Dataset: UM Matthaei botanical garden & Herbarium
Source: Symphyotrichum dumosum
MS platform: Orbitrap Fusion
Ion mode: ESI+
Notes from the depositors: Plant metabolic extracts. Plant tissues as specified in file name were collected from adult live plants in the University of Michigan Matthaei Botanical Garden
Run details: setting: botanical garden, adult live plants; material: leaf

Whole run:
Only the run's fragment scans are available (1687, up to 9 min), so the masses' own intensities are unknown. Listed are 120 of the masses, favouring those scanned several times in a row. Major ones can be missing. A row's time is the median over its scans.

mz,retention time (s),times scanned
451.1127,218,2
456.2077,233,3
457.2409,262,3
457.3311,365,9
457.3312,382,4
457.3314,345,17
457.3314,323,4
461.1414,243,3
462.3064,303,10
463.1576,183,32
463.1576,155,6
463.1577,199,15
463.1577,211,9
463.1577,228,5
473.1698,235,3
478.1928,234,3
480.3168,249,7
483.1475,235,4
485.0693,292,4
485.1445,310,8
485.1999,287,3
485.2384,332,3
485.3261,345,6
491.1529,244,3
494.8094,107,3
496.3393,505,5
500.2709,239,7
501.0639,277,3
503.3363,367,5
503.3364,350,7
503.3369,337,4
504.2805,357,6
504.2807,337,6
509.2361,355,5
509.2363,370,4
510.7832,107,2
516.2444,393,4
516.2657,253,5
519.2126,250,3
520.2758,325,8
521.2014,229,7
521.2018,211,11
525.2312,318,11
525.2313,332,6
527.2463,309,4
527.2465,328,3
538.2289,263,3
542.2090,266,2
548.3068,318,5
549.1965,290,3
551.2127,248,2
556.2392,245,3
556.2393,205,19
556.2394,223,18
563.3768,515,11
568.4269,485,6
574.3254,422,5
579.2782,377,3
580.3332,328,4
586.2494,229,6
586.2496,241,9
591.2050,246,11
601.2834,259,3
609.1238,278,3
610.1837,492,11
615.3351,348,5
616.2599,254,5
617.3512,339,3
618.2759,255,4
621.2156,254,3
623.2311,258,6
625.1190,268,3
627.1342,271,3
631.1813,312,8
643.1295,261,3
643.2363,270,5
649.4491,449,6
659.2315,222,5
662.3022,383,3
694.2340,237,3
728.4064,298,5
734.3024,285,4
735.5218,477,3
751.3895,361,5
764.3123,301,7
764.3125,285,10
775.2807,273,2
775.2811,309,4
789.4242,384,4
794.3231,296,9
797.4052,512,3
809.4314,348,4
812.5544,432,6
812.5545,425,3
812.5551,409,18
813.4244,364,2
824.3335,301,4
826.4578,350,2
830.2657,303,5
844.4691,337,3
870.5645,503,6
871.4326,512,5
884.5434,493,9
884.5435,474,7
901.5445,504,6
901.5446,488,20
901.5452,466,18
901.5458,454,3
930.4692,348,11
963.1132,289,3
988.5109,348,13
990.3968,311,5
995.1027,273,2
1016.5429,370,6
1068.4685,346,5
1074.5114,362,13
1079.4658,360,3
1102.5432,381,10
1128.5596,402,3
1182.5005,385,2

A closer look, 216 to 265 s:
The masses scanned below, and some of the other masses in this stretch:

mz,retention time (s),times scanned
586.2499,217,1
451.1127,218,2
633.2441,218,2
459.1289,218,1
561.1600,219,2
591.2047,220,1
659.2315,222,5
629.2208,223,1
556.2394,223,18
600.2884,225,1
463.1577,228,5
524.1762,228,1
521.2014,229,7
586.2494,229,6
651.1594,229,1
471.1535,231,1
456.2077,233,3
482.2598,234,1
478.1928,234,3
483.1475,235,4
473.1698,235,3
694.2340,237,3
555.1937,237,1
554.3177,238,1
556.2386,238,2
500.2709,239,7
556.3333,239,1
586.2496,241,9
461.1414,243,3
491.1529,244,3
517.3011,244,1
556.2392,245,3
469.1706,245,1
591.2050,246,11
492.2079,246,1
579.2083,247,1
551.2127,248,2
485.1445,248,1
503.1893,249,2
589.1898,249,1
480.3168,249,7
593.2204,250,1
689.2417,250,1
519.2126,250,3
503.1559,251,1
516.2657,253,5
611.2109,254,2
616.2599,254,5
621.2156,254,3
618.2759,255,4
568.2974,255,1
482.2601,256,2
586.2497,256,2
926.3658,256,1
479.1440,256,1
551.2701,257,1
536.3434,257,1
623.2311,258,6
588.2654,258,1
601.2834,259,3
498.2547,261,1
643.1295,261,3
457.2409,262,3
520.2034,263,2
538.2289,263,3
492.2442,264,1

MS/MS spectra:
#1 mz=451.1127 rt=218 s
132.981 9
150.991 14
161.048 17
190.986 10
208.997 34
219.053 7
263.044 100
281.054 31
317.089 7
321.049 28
Reads as metal adduct ion. Estimated probability 0.72.

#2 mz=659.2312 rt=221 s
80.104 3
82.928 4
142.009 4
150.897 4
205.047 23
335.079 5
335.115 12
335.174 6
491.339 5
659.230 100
Best ion formula, uncertain: C31H40NaO14+. This scan alone may not settle the call.

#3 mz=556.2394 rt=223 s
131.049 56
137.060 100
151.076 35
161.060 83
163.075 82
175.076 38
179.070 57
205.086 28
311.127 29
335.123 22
Ion formula C26H38NO12+; adduct and structure open. Estimated probability 1.00.
Fragment ions: 335.123 = C13H21NO9+•; 205.086 = C12H13O3+; 179.070 = C10H11O3+; 175.076 = C11H11O2+; 163.075 = C10H11O2+; 161.060 = C10H9O2+; 151.076 = C9H11O2+; 137.060 = C8H9O2+; 131.049 = C9H7O+

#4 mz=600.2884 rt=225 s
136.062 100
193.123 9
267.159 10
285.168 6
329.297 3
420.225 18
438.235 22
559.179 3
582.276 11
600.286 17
Best ion formula, uncertain: C26H42N5O11+. Estimated probability 0.51.
Fragment ions: 600.286 = C26H42N5O11+ precursor; 582.276 = C26H40N5O10+ (loss of H2O); 438.235 = C20H32N5O6+; 420.225 = C20H30N5O5+; 267.159 = C15H23O4+; 193.123 = C12H17O2+; 136.062 = C5H6N5+

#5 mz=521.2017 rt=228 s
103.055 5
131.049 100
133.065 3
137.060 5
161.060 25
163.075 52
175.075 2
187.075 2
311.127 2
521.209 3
Ion formula C26H33O11+; adduct and structure open. Estimated probability 1.00.
Fragment ions: 163.075 = C10H11O2+; 161.060 = C10H9O2+; 137.060 = C8H9O2+; 131.049 = C9H7O+; 103.055 = C8H7+

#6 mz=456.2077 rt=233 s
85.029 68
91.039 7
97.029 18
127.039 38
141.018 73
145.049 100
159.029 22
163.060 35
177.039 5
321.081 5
Ion C18H34NO12+, likely [M+NH4]+ of C18H30O12; structure open. Estimated probability 0.99.
Fragment ions: 177.039 = C6H9O6+; 163.060 = C6H11O5+; 159.029 = C6H7O5+; 145.049 = C6H9O4+; 141.018 = C6H5O4+; 127.039 = C6H7O3+; 97.029 = C5H5O2+; 91.039 = C3H7O3+; 85.029 = C4H5O2+

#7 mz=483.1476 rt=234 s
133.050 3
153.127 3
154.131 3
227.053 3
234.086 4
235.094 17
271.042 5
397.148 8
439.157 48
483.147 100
Ion C20H28NaO12+, likely [M+Na]+ of C20H28O12; structure open. Estimated probability 0.95.
Chance of each structure for C20H28O12 [M+Na]+: COc1cc(CCCO)cc(OC)c1OC1OC(COC(=O)CC(=O)O)C(O)C(O)C1O (in silico), p=0.15; something else, p=0.85
Fragment ions: 483.147 = C20H28NaO12+ precursor; 439.157 = C19H28NaO10+ (loss of CO2); 397.148 = C17H26NaO9+ (loss of C3H2O3); 271.042 = C9H12NaO8+; 235.094 = C11H16NaO4+; 227.053 = C8H12NaO6+; 153.127 = C10H17O+; 133.050 = C5H9O4+

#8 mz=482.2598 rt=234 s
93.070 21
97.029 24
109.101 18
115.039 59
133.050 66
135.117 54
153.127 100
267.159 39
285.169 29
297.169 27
Ion C21H40NO11+, likely [M+NH4]+ of C21H36O11; structure open. Estimated probability 0.96.
Fragment ions: 285.169 = C15H25O5+; 153.127 = C10H17O+; 135.117 = C10H15+; 133.050 = C5H9O4+; 115.039 = C5H7O3+; 109.101 = C8H13+; 97.029 = C5H5O2+; 93.070 = C7H9+

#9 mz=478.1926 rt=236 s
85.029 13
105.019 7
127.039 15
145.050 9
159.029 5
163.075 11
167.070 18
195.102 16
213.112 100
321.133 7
Comes out with scan 7, and together they fit one molecule, C20H28O12, as [M+Na]+ there and [M+NH4]+ here. The ion is then C20H32NO12+.
Chance of each structure for C20H28O12 [M+NH4]+: COc1cc(CCCO)cc(OC)c1OC1OC(COC(=O)CC(=O)O)C(O)C(O)C1O (in silico), p=0.13; something else, p=0.87
Fragment ions: 321.133 = C17H21O6+; 213.112 = C11H17O4+; 195.102 = C11H15O3+; 167.070 = C9H11O3+; 163.075 = C10H11O2+; 159.029 = C6H7O5+; 145.050 = C6H9O4+; 127.039 = C6H7O3+; 105.019 = C3H5O4+; 85.029 = C4H5O2+

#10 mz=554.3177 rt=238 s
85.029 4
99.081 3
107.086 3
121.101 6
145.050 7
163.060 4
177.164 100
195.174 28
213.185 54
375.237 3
Ion C25H48NO12+, likely [M+NH4]+ of C25H44O12; structure open. Estimated probability 0.99.
Fragment ions: 213.185 = C13H25O2+; 195.174 = C13H23O+; 177.164 = C13H21+; 163.060 = C6H11O5+; 145.050 = C6H9O4+; 121.101 = C9H13+; 85.029 = C4H5O2+

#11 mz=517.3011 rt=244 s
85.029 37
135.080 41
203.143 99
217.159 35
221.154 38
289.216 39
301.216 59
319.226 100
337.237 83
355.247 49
Ion C26H45O10+, likely [M+H]+ of C26H44O10; structure open. Estimated probability 0.95. Likely class: Prenol lipids.
Fragment ions: 355.247 = C20H35O5+; 337.237 = C20H33O4+; 319.226 = C20H31O3+; 289.216 = C19H29O2+; 221.154 = C14H21O2+; 217.159 = C15H21O+; 203.143 = C14H19O+; 135.080 = C9H11O+; 85.029 = C4H5O2+

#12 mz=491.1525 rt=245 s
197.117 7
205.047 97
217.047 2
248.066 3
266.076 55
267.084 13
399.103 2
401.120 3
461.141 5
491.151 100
Ion C22H28NaO11+, likely [M+Na]+ of C22H28O11; structure open. Estimated probability 0.98.
Chance of each structure for C22H28O11 [M+Na]+: COc1cc(C(=O)C(CO)Oc2c(OC)cc(C(O)C(O)CO)cc2OC)cc(OC)c1O (in silico), p=0.19; something else, p=0.81
Fragment ions: 491.151 = C22H28NaO11+ precursor; 461.141 = C21H26NaO10+ (loss of CH2O); 267.084 = C11H16NaO6+; 266.076 = C11H15NaO6+•; 205.047 = C9H10NaO4+; 197.117 = C11H17O3+

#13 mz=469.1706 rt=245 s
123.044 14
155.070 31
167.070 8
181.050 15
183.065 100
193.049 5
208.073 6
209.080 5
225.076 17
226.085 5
Elutes with scan 12, and together they fit one molecule, C22H28O11, as [M+Na]+ there and [M+H]+ here. The ion is then C22H29O11+.
Fragment ions: 225.076 = C11H13O5+; 209.080 = C11H13O4+; 193.049 = C10H9O4+; 183.065 = C9H11O4+; 181.050 = C9H9O4+; 167.070 = C9H11O3+; 155.070 = C8H11O3+; 123.044 = C7H7O2+

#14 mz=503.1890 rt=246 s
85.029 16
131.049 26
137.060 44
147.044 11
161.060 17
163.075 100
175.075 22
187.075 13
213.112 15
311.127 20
Ion formula C26H31O10+; adduct and structure open. Estimated probability 0.99.
Fragment ions: 311.127 = C19H19O4+; 213.112 = C11H17O4+; 187.075 = C12H11O2+; 175.075 = C11H11O2+; 163.075 = C10H11O2+; 161.060 = C10H9O2+; 147.044 = C9H7O2+; 137.060 = C8H9O2+; 131.049 = C9H7O+; 85.029 = C4H5O2+

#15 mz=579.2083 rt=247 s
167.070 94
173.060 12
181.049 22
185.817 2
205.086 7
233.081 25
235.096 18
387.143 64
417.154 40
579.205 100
Ion formula C28H35O13+; adduct and structure open. Estimated probability 1.00. Likely class: Lignan glycosides.
Chance of each structure for C28H36O14 [M+H-H2O]+: COc1cc(C2OCC3(OC4OC(CO)C(O)C(O)C4O)C(c4cc(OC)c(O)c(OC)c4)OCC23)cc(OC)c1O, p=0.15; something else, p=0.85
Fragment ions: 579.205 = C28H35O13+ precursor; 417.154 = C22H25O8+; 387.143 = C21H23O7+; 235.096 = C13H15O4+; 233.081 = C13H13O4+; 205.086 = C12H13O3+; 181.049 = C9H9O4+; 173.060 = C11H9O2+; 167.070 = C9H11O3+

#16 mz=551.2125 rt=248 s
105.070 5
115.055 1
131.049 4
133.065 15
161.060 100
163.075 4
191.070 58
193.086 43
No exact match. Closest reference: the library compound, COc1ccc(C(OC2OC(CO)C(O)C(O)C2O)C(CO)Oc2ccc(C=CCO)cc2OC)cc1O ([M+H-H2O]+ 521.2017), shifted by +30.0106 (+CH2O). (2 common, 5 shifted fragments) That gives C27H35O12+. The formula is firmer than the structure.
Fragment ions: 193.086 = C11H13O3+; 191.070 = C11H11O3+; 163.075 = C10H11O2+; 161.060 = C10H9O2+; 133.065 = C9H9O+; 131.049 = C9H7O+; 115.055 = C9H7+; 105.070 = C8H9+

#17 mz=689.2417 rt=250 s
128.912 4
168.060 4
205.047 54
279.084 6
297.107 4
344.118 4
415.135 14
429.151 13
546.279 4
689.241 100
Ion C32H42NaO15+, likely [M+Na]+ of C32H42O15; structure open. Estimated probability 0.78.
Chance of each structure for C32H42O15 [M+Na]+: COc1cc(C(O)C(CO)Oc2c(OC)cc(C(O)C(CO)Oc3c(OC)cc(C(O)C(O)CO)cc3OC)cc2OC)ccc1O (in silico), p=0.13; something else, p=0.87
Fragment ions: 689.241 = C32H42NaO15+ precursor; 429.151 = C21H26NaO8+; 415.135 = C20H24NaO8+; 279.084 = C12H16NaO6+; 205.047 = C9H10NaO4+

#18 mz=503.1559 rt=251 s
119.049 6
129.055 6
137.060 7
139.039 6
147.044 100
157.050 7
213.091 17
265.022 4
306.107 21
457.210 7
Best ion formula, uncertain: C25H27O11+. Estimated probability 0.89.
Fragment ions: 213.091 = C14H13O2+; 157.050 = C7H9O4+; 147.044 = C9H7O2+; 139.039 = C7H7O3+; 137.060 = C8H9O2+; 129.055 = C6H9O3+; 119.049 = C8H7O+

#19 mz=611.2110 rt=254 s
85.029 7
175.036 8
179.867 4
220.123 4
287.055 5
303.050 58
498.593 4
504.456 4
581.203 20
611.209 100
Losses from the precursor: CH2O to 581.203. Small ions: 85.029 C4H5O2+.

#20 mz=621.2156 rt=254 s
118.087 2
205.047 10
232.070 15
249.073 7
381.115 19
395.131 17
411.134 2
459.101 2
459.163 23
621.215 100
Ion C28H38NaO14+, likely [M+Na]+ of C28H38O14; structure open. Estimated probability 0.99. Likely class: Lignan glycosides.
Chance of each structure for C28H38O14 [M+Na]+: COc1cc(C=CCO)cc(OC)c1OC(CO)C(O)c1cc(OC)c(OC2OC(CO)C(O)C(O)C2O)c(OC)c1, p=0.44; COc1cc(C(O)C(COC2OC(CO)C(O)C(O)C2O)Oc2c(OC)cc(CC=CO)cc2OC)cc(OC)c1O, p=0.04; COc1cc(OC(CO)C(O)c2cc(OC)c(OC3OC(CO)C(O)C(O)C3O)c(OC)c2)c(OC)cc1C=CCO, p=0.04; something else, p=0.48
Fragment ions: 621.215 = C28H38NaO14+ precursor; 459.163 = C22H28NaO9+; 395.131 = C17H24NaO9+; 381.115 = C16H22NaO9+; 249.073 = C11H14NaO5+; 232.070 = C11H13NaO4+•; 205.047 = C9H10NaO4+

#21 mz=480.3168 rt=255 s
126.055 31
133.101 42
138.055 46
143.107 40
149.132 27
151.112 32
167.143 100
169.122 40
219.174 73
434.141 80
Ion formula C23H46NO9+; adduct and structure open. Estimated probability 0.94.
Fragment ions: 219.174 = C15H23O+; 169.122 = C10H17O2+; 167.143 = C11H19O+; 151.112 = C10H15O+; 149.132 = C11H17+; 143.107 = C8H15O2+; 133.101 = C10H13+

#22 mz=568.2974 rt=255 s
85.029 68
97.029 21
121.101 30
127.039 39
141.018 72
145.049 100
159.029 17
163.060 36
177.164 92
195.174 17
Ion C25H46NO13+, likely [M+NH4]+ of C25H42O13; structure open. Estimated probability 1.00.
Fragment ions: 195.174 = C13H23O+; 177.164 = C13H21+; 163.060 = C6H11O5+; 159.029 = C6H7O5+; 145.049 = C6H9O4+; 141.018 = C6H5O4+; 127.039 = C6H7O3+; 121.101 = C9H13+; 97.029 = C5H5O2+; 85.029 = C4H5O2+

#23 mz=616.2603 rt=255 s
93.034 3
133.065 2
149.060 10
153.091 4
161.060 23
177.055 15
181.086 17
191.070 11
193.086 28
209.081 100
Appears at about the same time as scan 20, and the two masses fit one molecule, C28H38O14, as [M+Na]+ there and [M+NH4]+ here. [M+NH4]+ of C28H38O14; a weak lead is COc1cc(C=CCO)cc(OC)c1OC(CO)C(O)c1cc(OC)c(OC2OC(CO)C(O)C(O)C2O)c(OC)c1 or something close to it. Estimated probability 0.52. Likely class: Lignan glycosides.
Chance of each structure for C28H38O14 [M+NH4]+: COc1cc(C=CCO)cc(OC)c1OC(CO)C(O)c1cc(OC)c(OC2OC(CO)C(O)C(O)C2O)c(OC)c1, p=0.11; COc1cc(C(O)C(COC2OC(CO)C(O)C(O)C2O)Oc2c(OC)cc(C=CCO)cc2OC)cc(OC)c1O, p=0.09; COc1cc(C(O)C(CO)Oc2c(OC)cc(C=CCOC3OC(CO)C(O)C(O)C3O)cc2OC)cc(OC)c1O, p=0.04; COc1cc(C(O)C(COC2C(O)OC(CO)C(O)C2O)Oc2c(OC)cc(C=CCO)cc2OC)cc(OC)c1O, p=0.03; something else, p=0.73
Fragment ions: 209.081 = C11H13O4+; 193.086 = C11H13O3+; 191.070 = C11H11O3+; 181.086 = C10H13O3+; 177.055 = C10H9O3+; 161.060 = C10H9O2+; 153.091 = C9H13O2+; 149.060 = C9H9O2+

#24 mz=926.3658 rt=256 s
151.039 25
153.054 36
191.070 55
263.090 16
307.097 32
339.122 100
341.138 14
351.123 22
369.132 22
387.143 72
Best ion formula, uncertain: C43H60NO21+. Estimated probability 0.70.
Fragment ions: 387.143 = C21H23O7+; 369.132 = C21H21O6+; 351.123 = C21H19O5+; 341.138 = C20H21O5+; 339.122 = C20H19O5+; 307.097 = C19H15O4+; 263.090 = C14H15O5+; 191.070 = C11H11O3+; 153.054 = C8H9O3+; 151.039 = C8H7O3+

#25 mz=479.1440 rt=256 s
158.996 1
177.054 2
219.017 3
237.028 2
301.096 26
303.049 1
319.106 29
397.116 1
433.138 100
Losses from the precursor: CH2O2 to 433.138. Formula candidates: C25H23N2O8+, score 0.48.

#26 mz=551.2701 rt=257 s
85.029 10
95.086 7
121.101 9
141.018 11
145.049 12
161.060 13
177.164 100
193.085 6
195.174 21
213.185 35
Appears at about the same time as scan 22, and together they fit one molecule, C25H42O13, as [M+NH4]+ there and [M+H]+ here. So this ion is probably C25H43O13+.
Fragment ions: 213.185 = C13H25O2+; 195.174 = C13H23O+; 193.085 = C11H13O3+; 177.164 = C13H21+; 161.060 = C10H9O2+; 145.049 = C6H9O4+; 141.018 = C6H5O4+; 121.101 = C9H13+; 95.086 = C7H11+; 85.029 = C4H5O2+

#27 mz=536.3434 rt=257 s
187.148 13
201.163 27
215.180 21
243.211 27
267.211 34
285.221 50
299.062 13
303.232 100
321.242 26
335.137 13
Ion C26H50NO10+, likely [M+NH4]+ of C26H46O10; structure open. Estimated probability 0.97.
Fragment ions: 285.221 = C20H29O+; 267.211 = C20H27+; 243.211 = C18H27+; 215.180 = C16H23+; 201.163 = C15H21+; 187.148 = C14H19+

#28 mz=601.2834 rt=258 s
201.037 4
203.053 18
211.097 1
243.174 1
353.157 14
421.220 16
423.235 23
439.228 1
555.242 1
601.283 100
Ion C27H46NaO13+, likely [M+Na]+ of C27H46O13; structure open. Estimated probability 0.97. Likely class: Prenol lipids.
Fragment ions: 601.283 = C27H46NaO13+ precursor; 423.235 = C21H36NaO7+; 421.220 = C21H34NaO7+; 353.157 = C16H26NaO7+; 203.053 = C6H12NaO6+; 201.037 = C6H10NaO6+

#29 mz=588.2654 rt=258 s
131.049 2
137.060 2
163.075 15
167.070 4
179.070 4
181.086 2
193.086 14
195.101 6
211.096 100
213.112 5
[M+NH4]+ of C27H38O13; a weak lead is COc1cc(C(O)C(CO)Oc2c(OC)cc(CCCO)cc2OC)ccc1OC1OC(CO)C(O)C(O)C1O or something close to it. Estimated probability 0.51. Likely class: Lignan glycosides.
Fragment ions: 213.112 = C11H17O4+; 211.096 = C11H15O4+; 195.101 = C11H15O3+; 193.086 = C11H13O3+; 163.075 = C10H11O2+

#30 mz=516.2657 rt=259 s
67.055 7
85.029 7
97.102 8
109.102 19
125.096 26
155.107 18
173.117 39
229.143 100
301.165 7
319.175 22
Ion C21H42NO13+, likely [M+NH4]+ of C21H38O13; structure open. This scan alone may not settle the call. Estimated probability 0.72.
Fragment ions: 319.175 = C15H27O7+; 229.143 = C12H21O4+; 173.117 = C9H17O3+; 155.107 = C9H15O2+; 125.096 = C8H13O+; 109.102 = C8H13+; 97.102 = C7H13+; 85.029 = C4H5O2+; 67.055 = C5H7+

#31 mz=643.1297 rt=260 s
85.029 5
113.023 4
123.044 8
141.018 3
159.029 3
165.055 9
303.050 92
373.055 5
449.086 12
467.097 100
Ion C30H27O16+, likely [M+H]+ of C30H26O16; structure open. Estimated probability 0.99.
Fragment ions: 467.097 = C24H19O10+; 449.086 = C24H17O9+; 373.055 = C18H13O9+; 303.050 = C15H11O7+; 165.055 = C9H9O3+; 123.044 = C7H7O2+; 85.029 = C4H5O2+

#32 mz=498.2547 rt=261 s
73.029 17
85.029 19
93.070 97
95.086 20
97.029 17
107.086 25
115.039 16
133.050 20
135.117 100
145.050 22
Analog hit: [(1S,5R)-6,6-Dimethylbicyclo[3.1.1]hept-2-en-2-yl]methyl 6-O-alpha-L-arabinopyranosyl-beta-D-glucopyranoside | CC1(C)C2CC=C(COC3OC(COC4OCC(O)C(O)C4O)C(O)C(O)C3O)C1C2 | [M+NH4]+ | delta +34.0055 | +H2O2. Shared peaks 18, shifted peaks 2. So [M+NH4]+ of C21H36O12. Treat the relationship as a lead only.
Fragment ions: 145.050 = C6H9O4+; 135.117 = C10H15+; 133.050 = C5H9O4+; 115.039 = C5H7O3+; 107.086 = C8H11+; 97.029 = C5H5O2+; 93.070 = C7H9+; 85.029 = C4H5O2+; 73.029 = C3H5O2+

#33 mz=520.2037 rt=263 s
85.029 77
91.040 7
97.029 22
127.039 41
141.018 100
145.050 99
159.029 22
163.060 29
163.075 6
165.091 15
Level 3: related to the [M+NH4]+ ion of 2-(hydroxymethyl)-6-[[3,4,5-trihydroxy-6-(4-prop-2-enylphenoxy)oxan-2-yl]methoxy]oxane-3,4,5-triol, C=CCc1ccc(OC2OC(COC3OC(CO)C(O)C(O)C3O)C(O)C(O)C2O)cc1, with +CO2 (+43.9898 Da). 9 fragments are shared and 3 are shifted. Ion C22H34NO13+, neutral C22H30O13. Treat the relationship as a lead only.
Fragment ions: 163.060 = C6H11O5+; 159.029 = C6H7O5+; 145.050 = C6H9O4+; 141.018 = C6H5O4+; 127.039 = C6H7O3+; 97.029 = C5H5O2+; 91.040 = C3H7O3+; 85.029 = C4H5O2+

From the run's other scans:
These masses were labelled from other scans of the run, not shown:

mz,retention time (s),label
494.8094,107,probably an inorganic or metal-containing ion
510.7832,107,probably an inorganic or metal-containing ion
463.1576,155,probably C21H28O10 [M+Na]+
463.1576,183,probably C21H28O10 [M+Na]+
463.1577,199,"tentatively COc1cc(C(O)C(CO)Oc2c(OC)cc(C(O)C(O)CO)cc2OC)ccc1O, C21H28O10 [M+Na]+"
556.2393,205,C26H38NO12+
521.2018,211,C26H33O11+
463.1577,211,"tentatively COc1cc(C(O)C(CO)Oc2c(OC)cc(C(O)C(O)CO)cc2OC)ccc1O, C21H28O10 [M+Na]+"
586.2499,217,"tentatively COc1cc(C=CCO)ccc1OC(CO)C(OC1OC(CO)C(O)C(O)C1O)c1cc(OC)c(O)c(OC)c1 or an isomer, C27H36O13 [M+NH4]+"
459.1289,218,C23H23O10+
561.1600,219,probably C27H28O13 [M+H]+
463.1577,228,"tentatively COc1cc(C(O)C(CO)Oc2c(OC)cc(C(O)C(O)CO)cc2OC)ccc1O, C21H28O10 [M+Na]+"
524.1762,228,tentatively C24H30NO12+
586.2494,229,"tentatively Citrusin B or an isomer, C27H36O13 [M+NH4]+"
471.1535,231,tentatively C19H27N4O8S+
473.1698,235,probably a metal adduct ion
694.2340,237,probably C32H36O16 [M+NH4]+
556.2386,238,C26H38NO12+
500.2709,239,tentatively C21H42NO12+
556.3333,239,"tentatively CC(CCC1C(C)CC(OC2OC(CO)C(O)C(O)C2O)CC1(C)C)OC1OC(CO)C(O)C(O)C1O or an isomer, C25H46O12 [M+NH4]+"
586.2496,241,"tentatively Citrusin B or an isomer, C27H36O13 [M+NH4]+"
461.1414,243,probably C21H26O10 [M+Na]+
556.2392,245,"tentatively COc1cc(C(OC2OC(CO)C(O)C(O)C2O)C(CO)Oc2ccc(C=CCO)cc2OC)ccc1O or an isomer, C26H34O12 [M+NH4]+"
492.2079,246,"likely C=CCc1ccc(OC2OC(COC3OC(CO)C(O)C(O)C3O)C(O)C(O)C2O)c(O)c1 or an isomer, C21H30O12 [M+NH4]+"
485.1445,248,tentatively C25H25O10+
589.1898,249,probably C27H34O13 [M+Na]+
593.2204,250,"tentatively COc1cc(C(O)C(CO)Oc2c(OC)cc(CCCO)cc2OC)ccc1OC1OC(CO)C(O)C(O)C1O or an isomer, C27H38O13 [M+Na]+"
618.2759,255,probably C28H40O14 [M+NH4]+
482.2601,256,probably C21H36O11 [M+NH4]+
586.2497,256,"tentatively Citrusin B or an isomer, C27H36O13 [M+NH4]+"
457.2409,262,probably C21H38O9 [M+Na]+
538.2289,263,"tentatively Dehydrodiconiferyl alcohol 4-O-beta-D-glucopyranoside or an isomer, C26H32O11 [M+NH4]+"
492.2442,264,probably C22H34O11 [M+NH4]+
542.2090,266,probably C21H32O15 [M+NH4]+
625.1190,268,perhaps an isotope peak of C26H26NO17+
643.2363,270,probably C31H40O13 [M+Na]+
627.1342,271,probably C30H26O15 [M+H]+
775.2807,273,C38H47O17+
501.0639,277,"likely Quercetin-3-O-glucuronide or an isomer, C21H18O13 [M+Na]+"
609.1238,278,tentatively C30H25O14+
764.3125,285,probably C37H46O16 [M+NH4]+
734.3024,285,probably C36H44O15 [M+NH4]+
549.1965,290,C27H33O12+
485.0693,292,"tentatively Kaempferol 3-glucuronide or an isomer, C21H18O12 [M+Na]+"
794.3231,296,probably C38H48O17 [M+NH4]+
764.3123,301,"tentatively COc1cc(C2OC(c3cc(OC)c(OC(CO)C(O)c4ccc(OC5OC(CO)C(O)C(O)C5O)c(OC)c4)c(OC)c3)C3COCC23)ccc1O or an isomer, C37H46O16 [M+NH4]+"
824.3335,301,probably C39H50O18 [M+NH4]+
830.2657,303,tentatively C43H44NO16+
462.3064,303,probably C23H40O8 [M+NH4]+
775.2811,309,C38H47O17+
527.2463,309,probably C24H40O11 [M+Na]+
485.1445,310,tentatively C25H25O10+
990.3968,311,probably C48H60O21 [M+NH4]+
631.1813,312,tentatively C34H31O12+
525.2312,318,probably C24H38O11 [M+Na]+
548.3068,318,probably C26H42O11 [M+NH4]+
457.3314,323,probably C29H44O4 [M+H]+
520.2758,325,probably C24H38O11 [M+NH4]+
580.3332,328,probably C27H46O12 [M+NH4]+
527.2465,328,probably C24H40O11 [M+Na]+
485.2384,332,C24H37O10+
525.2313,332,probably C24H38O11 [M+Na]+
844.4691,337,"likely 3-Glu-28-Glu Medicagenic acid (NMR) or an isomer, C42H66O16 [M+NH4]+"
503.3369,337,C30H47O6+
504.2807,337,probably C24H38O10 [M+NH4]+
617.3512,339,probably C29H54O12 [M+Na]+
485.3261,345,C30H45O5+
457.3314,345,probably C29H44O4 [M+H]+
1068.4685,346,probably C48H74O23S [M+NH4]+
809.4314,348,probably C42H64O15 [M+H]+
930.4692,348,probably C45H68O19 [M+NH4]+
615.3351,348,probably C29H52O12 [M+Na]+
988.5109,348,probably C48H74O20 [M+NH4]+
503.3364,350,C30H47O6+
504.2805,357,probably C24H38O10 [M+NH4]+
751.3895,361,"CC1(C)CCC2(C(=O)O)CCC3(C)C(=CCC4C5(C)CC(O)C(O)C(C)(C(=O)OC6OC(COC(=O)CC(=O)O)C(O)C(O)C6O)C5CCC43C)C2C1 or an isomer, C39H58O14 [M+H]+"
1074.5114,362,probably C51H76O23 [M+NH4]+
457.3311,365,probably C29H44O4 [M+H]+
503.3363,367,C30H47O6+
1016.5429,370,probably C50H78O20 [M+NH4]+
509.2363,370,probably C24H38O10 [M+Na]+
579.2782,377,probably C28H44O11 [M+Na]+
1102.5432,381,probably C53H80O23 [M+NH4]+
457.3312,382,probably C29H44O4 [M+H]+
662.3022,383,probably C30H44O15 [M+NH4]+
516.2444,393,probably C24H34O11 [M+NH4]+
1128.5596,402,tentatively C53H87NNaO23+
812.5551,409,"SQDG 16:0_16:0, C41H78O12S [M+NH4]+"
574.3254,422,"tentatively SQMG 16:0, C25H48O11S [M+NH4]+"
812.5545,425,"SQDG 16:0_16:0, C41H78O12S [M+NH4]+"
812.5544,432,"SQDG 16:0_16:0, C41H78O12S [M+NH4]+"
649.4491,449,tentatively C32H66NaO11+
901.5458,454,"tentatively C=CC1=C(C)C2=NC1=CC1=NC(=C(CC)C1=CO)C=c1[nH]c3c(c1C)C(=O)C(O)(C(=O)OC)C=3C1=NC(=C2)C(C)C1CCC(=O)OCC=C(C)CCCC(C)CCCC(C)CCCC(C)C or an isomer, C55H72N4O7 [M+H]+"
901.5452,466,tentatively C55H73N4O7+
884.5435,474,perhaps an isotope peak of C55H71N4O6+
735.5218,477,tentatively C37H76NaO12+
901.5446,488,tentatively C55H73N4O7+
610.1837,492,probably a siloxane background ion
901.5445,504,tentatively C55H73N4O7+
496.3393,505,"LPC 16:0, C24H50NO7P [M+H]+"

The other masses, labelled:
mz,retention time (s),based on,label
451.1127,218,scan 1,probably a metal adduct ion
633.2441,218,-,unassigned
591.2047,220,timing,probably [M+Na]+ of the molecule that gives 586.2499 (C27H36O13)
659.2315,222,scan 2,tentatively C31H40NaO14+
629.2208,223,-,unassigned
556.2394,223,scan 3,C26H38NO12+
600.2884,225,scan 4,tentatively C26H42N5O11+
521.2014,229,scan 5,C26H33O11+
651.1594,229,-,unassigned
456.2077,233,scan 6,probably C18H30O12 [M+NH4]+
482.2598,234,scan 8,probably C21H36O11 [M+NH4]+
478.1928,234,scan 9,probably C20H28O12 [M+NH4]+
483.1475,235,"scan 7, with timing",probably [M+Na]+ of the molecule that gives 478.1928 (C20H28O12)
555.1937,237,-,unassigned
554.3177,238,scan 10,probably C25H44O12 [M+NH4]+
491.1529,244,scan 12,probably C22H28O11 [M+Na]+
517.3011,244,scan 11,probably C26H44O10 [M+H]+
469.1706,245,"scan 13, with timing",probably [M+H]+ of the molecule that gives 491.1529 (C22H28O11)
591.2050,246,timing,probably [M+Na]+ of the molecule that gives 586.2496 (tentatively Citrusin B or an isomer)
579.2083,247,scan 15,C28H35O13+
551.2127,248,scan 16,C27H35O12+
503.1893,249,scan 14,C26H31O10+
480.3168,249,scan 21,C23H46NO9+
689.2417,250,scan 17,probably C32H42O15 [M+Na]+
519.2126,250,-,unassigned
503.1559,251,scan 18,tentatively C25H27O11+
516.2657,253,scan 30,probably C21H38O13 [M+NH4]+
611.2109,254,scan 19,unassigned
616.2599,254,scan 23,"tentatively COc1cc(C=CCO)cc(OC)c1OC(CO)C(O)c1cc(OC)c(OC2OC(CO)C(O)C(O)C2O)c(OC)c1 or an isomer, C28H38O14 [M+NH4]+"
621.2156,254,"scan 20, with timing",probably [M+Na]+ of the molecule that gives 616.2599 (C28H38O14)
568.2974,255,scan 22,probably C25H42O13 [M+NH4]+
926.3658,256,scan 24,tentatively C43H60NO21+
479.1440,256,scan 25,unassigned
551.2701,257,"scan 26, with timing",probably [M+H]+ of the molecule that gives 568.2974 (C25H42O13)
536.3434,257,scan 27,probably C26H46O10 [M+NH4]+
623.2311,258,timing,probably [M+Na]+ of the molecule that gives 618.2759 (C28H40O14)
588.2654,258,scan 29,"tentatively COc1cc(C(O)C(CO)Oc2c(OC)cc(CCCO)cc2OC)ccc1OC1OC(CO)C(O)C(O)C1O or an isomer, C27H38O13 [M+NH4]+"
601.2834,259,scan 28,probably C27H46O13 [M+Na]+
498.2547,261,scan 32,probably C21H36O12 [M+NH4]+
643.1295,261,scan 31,probably C30H26O16 [M+H]+
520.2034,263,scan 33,probably C22H30O13 [M+NH4]+
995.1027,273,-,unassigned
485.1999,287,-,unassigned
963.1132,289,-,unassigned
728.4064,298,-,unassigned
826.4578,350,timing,probably [M+NH4]+ of the molecule that gives 809.4314 (C42H64O15)
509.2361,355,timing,probably [M+Na]+ of the molecule that gives 504.2805 (C24H38O10)
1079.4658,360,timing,probably [M+Na]+ of the molecule that gives 1074.5114 (C51H76O23)
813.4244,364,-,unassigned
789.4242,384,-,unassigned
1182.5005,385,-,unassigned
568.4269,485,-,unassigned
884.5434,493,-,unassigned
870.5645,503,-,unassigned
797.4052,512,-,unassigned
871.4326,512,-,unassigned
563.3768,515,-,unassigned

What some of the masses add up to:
- At 217 s, 2 masses probably come from one molecule, tentatively COc1cc(C=CCO)ccc1OC(CO)C(OC1OC(CO)C(O)C(O)C1O)c1cc(OC)c(O)c(OC)c1 or an isomer (C27H36O13): 586.2499 [M+NH4]+ and 591.2047 [M+Na]+.
- At 234 s, 2 masses probably come from one molecule, C20H28O12: 478.1928 [M+NH4]+ and 483.1475 [M+Na]+.
- At 241 s, 2 masses probably come from one molecule, tentatively Citrusin B or an isomer (C27H36O13): 586.2496 [M+NH4]+ and 591.2050 [M+Na]+.
- At 244 s, 2 masses probably come from one molecule, C22H28O11: 491.1529 [M+Na]+ and 469.1706 [M+H]+.
- At 254 s, 2 masses probably come from one molecule, tentatively COc1cc(C=CCO)cc(OC)c1OC(CO)C(O)c1cc(OC)c(OC2OC(CO)C(O)C(O)C2O)c(OC)c1 or an isomer (C28H38O14): 616.2599 [M+NH4]+ and 621.2156 [M+Na]+.
- At 255 s, 2 masses probably come from one molecule, C28H40O14: 618.2759 [M+NH4]+ and 623.2311 [M+Na]+.
- At 255 s, 2 masses probably come from one molecule, C25H42O13: 568.2974 [M+NH4]+ and 551.2701 [M+H]+.
- At 348 s, 2 masses probably come from one molecule, C42H64O15: 809.4314 [M+H]+ and 826.4578 [M+NH4]+.
- At 357 s, 2 masses probably come from one molecule, C24H38O10: 504.2805 [M+NH4]+ and 509.2361 [M+Na]+.
- At 362 s, 2 masses probably come from one molecule, C51H76O23: 1074.5114 [M+NH4]+ and 1079.4658 [M+Na]+.